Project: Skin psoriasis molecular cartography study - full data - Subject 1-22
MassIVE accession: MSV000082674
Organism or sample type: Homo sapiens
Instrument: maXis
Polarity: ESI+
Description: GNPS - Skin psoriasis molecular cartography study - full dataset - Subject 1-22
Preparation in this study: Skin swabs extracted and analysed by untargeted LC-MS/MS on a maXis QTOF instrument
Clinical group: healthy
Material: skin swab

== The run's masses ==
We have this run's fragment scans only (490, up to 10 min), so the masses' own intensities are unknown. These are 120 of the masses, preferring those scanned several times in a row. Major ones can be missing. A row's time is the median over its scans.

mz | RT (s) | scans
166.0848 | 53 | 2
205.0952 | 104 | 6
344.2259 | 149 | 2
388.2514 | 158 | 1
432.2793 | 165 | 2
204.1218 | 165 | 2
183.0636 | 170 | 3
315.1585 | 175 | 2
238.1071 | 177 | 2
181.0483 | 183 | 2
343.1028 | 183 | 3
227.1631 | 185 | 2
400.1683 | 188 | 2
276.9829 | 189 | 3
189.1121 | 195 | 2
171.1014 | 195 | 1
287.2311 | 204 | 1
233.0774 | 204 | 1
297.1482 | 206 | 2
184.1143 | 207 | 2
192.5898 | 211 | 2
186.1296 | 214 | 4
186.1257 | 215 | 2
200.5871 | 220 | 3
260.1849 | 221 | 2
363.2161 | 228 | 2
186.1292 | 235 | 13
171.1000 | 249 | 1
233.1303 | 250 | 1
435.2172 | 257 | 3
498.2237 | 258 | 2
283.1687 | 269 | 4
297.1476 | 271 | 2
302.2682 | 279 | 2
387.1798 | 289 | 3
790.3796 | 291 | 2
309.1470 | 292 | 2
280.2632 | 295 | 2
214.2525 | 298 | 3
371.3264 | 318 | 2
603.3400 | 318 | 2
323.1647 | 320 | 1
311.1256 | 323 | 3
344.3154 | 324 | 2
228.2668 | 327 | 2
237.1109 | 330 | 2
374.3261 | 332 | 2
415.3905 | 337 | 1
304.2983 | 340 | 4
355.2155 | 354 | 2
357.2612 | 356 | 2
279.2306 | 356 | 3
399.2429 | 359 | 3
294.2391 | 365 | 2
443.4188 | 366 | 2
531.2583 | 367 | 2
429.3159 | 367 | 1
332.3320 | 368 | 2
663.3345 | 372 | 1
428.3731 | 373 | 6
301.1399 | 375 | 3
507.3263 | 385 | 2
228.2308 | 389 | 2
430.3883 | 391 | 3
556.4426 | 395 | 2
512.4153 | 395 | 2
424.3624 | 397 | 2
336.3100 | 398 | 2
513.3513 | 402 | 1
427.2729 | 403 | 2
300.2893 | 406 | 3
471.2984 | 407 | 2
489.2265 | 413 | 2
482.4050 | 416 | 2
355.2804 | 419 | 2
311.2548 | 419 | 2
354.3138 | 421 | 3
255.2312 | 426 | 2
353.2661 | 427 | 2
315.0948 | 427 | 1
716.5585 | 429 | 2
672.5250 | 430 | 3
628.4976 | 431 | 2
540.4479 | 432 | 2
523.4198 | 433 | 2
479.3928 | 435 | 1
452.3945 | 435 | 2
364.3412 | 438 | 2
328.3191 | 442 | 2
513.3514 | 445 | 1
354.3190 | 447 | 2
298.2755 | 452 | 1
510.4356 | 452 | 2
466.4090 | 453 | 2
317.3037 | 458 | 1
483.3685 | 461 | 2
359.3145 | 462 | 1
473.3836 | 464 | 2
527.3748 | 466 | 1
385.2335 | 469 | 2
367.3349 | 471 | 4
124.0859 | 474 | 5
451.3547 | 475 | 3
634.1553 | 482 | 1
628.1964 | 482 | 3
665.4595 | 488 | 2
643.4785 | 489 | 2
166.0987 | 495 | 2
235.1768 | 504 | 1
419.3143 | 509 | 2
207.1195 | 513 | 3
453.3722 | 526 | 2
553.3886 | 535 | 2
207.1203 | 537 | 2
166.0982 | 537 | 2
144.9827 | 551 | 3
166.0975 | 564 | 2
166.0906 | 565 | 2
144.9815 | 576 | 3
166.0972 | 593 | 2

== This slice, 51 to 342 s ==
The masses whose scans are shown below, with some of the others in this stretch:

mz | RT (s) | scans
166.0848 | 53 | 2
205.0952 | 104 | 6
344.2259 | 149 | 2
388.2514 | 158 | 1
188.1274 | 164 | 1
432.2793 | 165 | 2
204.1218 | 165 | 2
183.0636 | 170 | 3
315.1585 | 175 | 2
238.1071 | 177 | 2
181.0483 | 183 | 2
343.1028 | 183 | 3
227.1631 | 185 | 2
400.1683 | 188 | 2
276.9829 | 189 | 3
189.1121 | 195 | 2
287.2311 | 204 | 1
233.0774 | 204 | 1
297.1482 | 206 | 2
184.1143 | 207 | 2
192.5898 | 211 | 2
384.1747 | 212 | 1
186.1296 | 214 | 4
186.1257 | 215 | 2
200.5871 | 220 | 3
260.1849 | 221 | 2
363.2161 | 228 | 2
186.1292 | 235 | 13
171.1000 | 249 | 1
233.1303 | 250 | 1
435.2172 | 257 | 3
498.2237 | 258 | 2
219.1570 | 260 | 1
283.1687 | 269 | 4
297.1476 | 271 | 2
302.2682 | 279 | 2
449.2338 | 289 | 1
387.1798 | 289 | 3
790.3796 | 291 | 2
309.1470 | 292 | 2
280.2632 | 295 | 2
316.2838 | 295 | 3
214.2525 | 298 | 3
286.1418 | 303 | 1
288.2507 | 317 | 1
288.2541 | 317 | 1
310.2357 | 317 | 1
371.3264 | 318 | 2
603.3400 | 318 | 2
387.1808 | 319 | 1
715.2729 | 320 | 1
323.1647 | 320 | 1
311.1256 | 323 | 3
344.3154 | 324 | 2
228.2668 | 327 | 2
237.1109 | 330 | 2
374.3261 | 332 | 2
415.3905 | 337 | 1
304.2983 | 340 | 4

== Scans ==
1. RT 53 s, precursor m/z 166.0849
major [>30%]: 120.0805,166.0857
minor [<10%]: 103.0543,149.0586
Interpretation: Phenylalanine, NC(Cc1ccccc1)C(=O)O; C9H11NO2, [M+H]+. No standard was run. Estimated probability 0.93.
Peak formulas, by exact mass:
- 166.0857 precursor
- 149.0586 C9H9O2+ (NH3 lost)
- 120.0805 C8H10N+ phenylalanine immonium
- 103.0543 C8H7+ (CH5NO2 lost)
Possible structures for C9H11NO2 [M+H]+ (probability):
- Phenylalanine, NC(Cc1ccccc1)C(=O)O: 0.93
- none of these: 0.07

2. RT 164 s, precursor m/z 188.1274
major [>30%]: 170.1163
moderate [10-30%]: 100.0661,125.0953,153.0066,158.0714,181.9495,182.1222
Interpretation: Likely formula C9H17NO3 ([M+H]+, ion C9H18NO3+). Estimated probability 0.92.
Peak formulas, by exact mass:
- 170.1163 C9H16NO2+ (H2O lost)
- 125.0953 C8H13O+ (CH5NO2 lost)

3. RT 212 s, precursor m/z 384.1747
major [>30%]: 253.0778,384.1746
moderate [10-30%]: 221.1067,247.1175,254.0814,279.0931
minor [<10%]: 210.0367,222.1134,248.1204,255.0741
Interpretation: C21H25N3O2S, seen as [M+H]+. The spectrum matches Quetiapine, OCCOCCN1CCN(C2=Nc3ccccc3Sc3ccccc32)CC1 (MSI level 2).
Peak formulas, by exact mass:
- 384.1746 precursor
- 279.0931 C17H15N2S+ (C4H11NO2 lost)
- 253.0778 C15H13N2S+ (C6H13NO2 lost)
- 221.1067 C15H13N2+ (C6H13NO2S lost)
- 210.0367 C13H8NS+ from *C1=Nc2ccccc2Sc2ccccc21

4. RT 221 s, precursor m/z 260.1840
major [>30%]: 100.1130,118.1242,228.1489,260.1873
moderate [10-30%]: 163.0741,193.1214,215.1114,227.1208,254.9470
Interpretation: Best ion formula, uncertain: C13H26NO4+. This scan alone may not settle the call. Some main peaks are unassigned, so the spectrum may be mixed.

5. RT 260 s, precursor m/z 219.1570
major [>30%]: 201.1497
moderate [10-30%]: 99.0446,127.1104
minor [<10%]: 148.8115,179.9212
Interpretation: Likely formula C11H22O4 ([M+H]+, ion C11H23O4+). This scan alone may not settle the call. Estimated probability 0.75.
Peak formulas, by exact mass:
- 201.1497 C11H21O3+ (H2O lost)
- 127.1104 C8H15O+ (C3H8O3 lost)
- 99.0446 C5H7O2+

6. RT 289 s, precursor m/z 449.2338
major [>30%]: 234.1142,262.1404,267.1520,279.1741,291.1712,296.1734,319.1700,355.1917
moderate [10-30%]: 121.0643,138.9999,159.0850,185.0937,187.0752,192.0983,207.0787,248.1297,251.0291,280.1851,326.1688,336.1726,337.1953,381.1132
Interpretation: Unknown.

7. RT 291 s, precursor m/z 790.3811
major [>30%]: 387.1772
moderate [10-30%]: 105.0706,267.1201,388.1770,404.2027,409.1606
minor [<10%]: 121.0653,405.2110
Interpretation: Best ion formula, uncertain: C44H56NO12+. Another ion of the same compound would help confirm this. Estimated probability 0.62.
Peak formulas, by exact mass:
- 409.1606 C31H21O+
- 405.2110 C19H33O9+
- 404.2027 C29H26NO+
- 388.1770 C21H26NO6+
- 387.1772 C22H27O6+
- 121.0653 C8H9O+
- 105.0706 C8H9+

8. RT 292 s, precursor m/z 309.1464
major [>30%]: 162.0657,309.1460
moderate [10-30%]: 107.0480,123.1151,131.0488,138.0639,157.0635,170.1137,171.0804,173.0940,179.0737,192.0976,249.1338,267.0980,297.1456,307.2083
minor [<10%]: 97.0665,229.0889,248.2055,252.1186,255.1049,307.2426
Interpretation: Best ion formula, uncertain: C20H21O3+. This scan alone may not settle the call.

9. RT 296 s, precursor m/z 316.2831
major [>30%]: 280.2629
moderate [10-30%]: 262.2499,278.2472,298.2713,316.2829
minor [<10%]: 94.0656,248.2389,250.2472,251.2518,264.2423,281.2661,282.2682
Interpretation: Likely formula C18H37NO3 ([M+H]+, ion C18H38NO3+). Estimated probability 0.80.
Peak formulas, by exact mass:
- 316.2829 precursor
- 280.2629 C18H34NO+ (2 H2O lost)
- 248.2389 C17H30N+
- 94.0656 C6H8N+

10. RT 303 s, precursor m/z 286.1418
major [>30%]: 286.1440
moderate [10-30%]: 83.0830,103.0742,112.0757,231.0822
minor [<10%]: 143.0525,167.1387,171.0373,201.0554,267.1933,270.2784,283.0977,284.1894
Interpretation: Best ion formula, uncertain: C17H20NO3+. This scan alone may not settle the call.

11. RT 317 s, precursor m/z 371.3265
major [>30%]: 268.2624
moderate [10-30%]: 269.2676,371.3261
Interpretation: Best ion formula, uncertain: C21H43N2O3+. Estimated probability 0.77.
Peak formulas, by exact mass:
- 371.3261 precursor
- 268.2624 C17H34NO+ (C4H9NO2 lost)

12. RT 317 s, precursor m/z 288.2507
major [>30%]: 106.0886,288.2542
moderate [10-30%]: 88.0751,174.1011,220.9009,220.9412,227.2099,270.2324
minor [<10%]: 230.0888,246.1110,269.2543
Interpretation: The ion is C16H34NO3+. This scan alone may not settle the call. Some main peaks are unassigned, so the spectrum may be mixed.

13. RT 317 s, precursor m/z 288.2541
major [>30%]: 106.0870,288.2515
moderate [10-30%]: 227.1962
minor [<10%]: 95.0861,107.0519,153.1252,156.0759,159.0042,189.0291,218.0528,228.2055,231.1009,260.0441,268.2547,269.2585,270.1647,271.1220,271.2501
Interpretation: [M+H]+ of C16H33NO3; a weak lead is Lauryl diethanolamide, CCCCCCCCCCCC(=O)N(CCO)CCO or something close to it. Estimated probability 0.60.
Peak formulas, by exact mass:
- 288.2515 precursor
- 106.0870 C4H12NO2+ (C12H22O lost)
- 95.0861 C7H11+
Possible structures for C16H33NO3 [M+H]+ (probability):
- Lauryl diethanolamide, CCCCCCCCCCCC(=O)N(CCO)CCO: 0.39
- none of these: 0.61

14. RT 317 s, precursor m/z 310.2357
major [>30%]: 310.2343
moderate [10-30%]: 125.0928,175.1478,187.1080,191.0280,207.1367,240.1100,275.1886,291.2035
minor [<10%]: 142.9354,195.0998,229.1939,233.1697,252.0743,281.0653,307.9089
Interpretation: Elutes with scan 13, and the two masses fit one molecule, C16H33NO3, as [M+H]+ there and [M+Na]+ here. So this ion is probably C16H33NNaO3+.

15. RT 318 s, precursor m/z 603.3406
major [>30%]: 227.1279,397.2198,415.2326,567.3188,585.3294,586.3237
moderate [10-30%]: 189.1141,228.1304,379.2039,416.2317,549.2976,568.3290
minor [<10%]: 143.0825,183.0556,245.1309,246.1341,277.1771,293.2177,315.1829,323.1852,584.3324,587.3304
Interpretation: Best ion formula, uncertain: C30H51O12+. This scan alone may not settle the call. Estimated probability 0.80.
Peak formulas, by exact mass:
- 585.3294 C30H49O11+ (H2O lost)
- 567.3188 C30H47O10+ (2 H2O lost)
- 415.2326 C21H35O8+ (C9H16O4 lost)
- 397.2198 C21H33O7+
- 323.1852 C18H27O5+
- 245.1309 C19H17+
- 227.1279 C12H19O4+

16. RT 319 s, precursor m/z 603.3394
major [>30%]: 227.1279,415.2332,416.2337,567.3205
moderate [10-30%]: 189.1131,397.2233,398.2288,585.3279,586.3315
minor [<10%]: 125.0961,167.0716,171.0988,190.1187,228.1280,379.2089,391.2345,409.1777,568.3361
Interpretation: Best ion formula, uncertain: C30H51O12+.
Peak formulas, by exact mass:
- 586.3315 C30H50O11+•
- 585.3279 C30H49O11+ (H2O lost)
- 415.2332 C21H35O8+ (C9H16O4 lost)
- 398.2288 C21H34O7+•
- 397.2233 C21H33O7+
- 391.2345 C19H35O8+
- 379.2089 C21H31O6+
- 227.1279 C12H19O4+
- 189.1131 C9H17O4+
- 125.0961 C8H13O+

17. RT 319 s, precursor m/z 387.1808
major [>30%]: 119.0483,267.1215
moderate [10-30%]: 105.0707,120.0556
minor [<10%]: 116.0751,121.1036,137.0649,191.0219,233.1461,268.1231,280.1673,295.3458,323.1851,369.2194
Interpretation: Best ion formula, uncertain: C22H27O6+. This scan alone may not settle the call. Estimated probability 0.71.
Peak formulas, by exact mass:
- 267.1215 C14H19O5+ (C8H8O lost)
- 120.0556 C8H8O+•
- 119.0483 C8H7O+
- 105.0707 C8H9+
Possible structures for C22H26O6 [M+H]+ (probability):
- Cc1ccc(C2OCC(C(O)C(O)C3COC(c4ccc(C)cc4)O3)O2)cc1: 0.07
- O=C(Cc1ccccc1)c1ccc2c(c1)OCCOCCOCCOCCO2: 0.03
- none of these: 0.90

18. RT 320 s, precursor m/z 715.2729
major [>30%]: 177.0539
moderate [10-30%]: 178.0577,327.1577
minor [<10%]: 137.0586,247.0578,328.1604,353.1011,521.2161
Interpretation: [M+H]+ of C40H42O12, probably COc1cc(C=CC(=O)OCC(Cc2ccc(O)c(OC)c2)C(COC(=O)C=Cc2ccc(O)c(OC)c2)Cc2ccc(O)c(OC)c2)ccc1O. Estimated probability 0.73.
Peak formulas, by exact mass:
- 521.2161 C30H33O8+ (C10H10O4 lost)
- 353.1011 C20H17O6+
- 327.1577 C20H23O4+
- 177.0539 C10H9O3+ feruloyl acylium
- 137.0586 C8H9O2+ from *Cc1ccc(O)c(OC)c1
Possible structures for C40H42O12 [M+H]+ (probability):
- COc1cc(C=CC(=O)OCC(Cc2ccc(O)c(OC)c2)C(COC(=O)C=Cc2ccc(O)c(OC)c2)Cc2ccc(O)c(OC)c2)ccc1O: 0.73
- COc1ccc(C=CC(=O)OCC(Cc2ccc(O)c(OC)c2)C(COC(=O)C=Cc2ccc(O)c(OC)c2)Cc2ccc(O)c(OC)c2)cc1O: 0.04
- none of these: 0.23

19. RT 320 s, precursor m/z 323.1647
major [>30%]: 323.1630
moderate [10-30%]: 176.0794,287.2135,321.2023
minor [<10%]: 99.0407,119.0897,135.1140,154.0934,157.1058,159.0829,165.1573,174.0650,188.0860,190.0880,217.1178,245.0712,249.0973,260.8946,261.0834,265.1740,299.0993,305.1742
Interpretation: Best ion formula, uncertain: C21H23O3+. This scan alone may not settle the call.

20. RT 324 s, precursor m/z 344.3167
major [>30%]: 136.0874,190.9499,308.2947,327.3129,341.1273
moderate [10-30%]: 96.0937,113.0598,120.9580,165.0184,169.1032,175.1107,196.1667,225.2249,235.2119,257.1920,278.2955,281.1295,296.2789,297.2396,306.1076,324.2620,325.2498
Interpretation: Best ion formula, uncertain: C20H42NO3+. Some main peaks are unassigned, so the spectrum may be mixed.

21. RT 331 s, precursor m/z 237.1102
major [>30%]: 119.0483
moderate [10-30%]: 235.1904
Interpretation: Best ion formula, uncertain: C13H17O4+. This scan alone may not settle the call. Estimated probability 0.82.
Peak formulas, by exact mass:
- 119.0483 C8H7O+ (C5H10O3 lost)

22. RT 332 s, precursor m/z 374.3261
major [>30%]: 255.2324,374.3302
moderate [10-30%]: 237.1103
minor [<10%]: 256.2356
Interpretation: Tentative formulas, best first: C21H44NO4+ 0.16.

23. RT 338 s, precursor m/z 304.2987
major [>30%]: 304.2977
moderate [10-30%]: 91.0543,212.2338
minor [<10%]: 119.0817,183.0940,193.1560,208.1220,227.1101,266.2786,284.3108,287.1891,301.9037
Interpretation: The ion is C21H38N+.

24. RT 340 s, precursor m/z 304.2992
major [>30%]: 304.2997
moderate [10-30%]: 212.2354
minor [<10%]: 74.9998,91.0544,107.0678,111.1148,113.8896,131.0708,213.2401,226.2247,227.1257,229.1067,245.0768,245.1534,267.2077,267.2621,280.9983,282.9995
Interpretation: The ion is C21H38N+.

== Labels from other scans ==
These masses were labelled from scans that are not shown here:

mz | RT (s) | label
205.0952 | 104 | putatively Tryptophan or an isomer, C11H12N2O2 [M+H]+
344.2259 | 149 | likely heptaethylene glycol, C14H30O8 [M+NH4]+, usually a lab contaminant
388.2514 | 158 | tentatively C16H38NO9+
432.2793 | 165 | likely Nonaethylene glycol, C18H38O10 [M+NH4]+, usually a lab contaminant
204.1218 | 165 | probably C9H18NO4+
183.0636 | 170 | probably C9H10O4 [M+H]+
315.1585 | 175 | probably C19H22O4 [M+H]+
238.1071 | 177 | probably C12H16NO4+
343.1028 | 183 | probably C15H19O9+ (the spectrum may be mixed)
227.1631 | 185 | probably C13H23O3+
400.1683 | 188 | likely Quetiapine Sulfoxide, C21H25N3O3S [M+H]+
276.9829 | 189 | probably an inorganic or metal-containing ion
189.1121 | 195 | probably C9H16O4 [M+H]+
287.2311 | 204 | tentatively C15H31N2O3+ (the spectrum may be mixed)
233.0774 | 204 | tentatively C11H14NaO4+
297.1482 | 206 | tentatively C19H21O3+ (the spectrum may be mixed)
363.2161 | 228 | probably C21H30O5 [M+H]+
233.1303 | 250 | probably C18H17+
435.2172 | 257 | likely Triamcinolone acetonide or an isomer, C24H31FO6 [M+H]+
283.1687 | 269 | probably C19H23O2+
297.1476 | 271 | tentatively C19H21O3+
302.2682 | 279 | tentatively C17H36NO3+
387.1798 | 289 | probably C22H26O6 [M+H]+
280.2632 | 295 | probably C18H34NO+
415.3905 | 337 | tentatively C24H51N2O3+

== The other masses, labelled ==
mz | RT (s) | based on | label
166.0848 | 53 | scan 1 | Phenylalanine, C9H11NO2 [M+H]+
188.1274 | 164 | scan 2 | probably C9H17NO3 [M+H]+
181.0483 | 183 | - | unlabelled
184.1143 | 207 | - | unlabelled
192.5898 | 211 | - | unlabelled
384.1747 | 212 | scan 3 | putatively Quetiapine, C21H25N3O2S [M+H]+
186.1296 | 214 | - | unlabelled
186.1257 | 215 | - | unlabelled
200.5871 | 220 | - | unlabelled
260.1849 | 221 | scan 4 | tentatively C13H26NO4+ (the spectrum may be mixed)
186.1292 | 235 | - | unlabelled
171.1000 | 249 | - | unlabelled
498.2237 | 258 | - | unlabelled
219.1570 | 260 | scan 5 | probably C11H22O4 [M+H]+
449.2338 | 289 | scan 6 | unlabelled
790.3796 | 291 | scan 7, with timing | probably [2M+NH4]+ of the molecule that gives 387.1798 (C22H26O6)
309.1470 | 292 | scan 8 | tentatively C20H21O3+
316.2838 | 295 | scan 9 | probably C18H37NO3 [M+H]+
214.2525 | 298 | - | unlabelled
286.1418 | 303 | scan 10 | tentatively C17H20NO3+
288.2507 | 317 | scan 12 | probably C16H34NO3+ (the spectrum may be mixed)
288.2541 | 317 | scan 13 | tentatively Lauryl diethanolamide or an isomer, C16H33NO3 [M+H]+, usually a lab contaminant
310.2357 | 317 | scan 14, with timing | probably [M+Na]+ of the molecule that gives 288.2541 (tentatively Lauryl diethanolamide or an isomer), usually a lab contaminant
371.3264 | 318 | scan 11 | tentatively C21H43N2O3+
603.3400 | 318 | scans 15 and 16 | tentatively C30H51O12+
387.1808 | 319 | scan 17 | tentatively C22H27O6+
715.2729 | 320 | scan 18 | likely COc1cc(C=CC(=O)OCC(Cc2ccc(O)c(OC)c2)C(COC(=O)C=Cc2ccc(O)c(OC)c2)Cc2ccc(O)c(OC)c2)ccc1O, C40H42O12 [M+H]+
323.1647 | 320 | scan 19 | tentatively C21H23O3+
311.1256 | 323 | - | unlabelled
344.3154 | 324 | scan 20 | tentatively C20H42NO3+ (the spectrum may be mixed)
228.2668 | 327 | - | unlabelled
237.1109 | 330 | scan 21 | tentatively C13H17O4+
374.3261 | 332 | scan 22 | unlabelled
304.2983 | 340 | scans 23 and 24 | probably C21H38N+

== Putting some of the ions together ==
- At 289 s, 2 masses probably come from one molecule, C22H26O6: 387.1798 [M+H]+ and 790.3796 [2M+NH4]+.
- At 317 s, 2 masses probably come from one molecule, tentatively Lauryl diethanolamide or an isomer (C16H33NO3), usually a lab contaminant: 288.2541 [M+H]+ and 310.2357 [M+Na]+.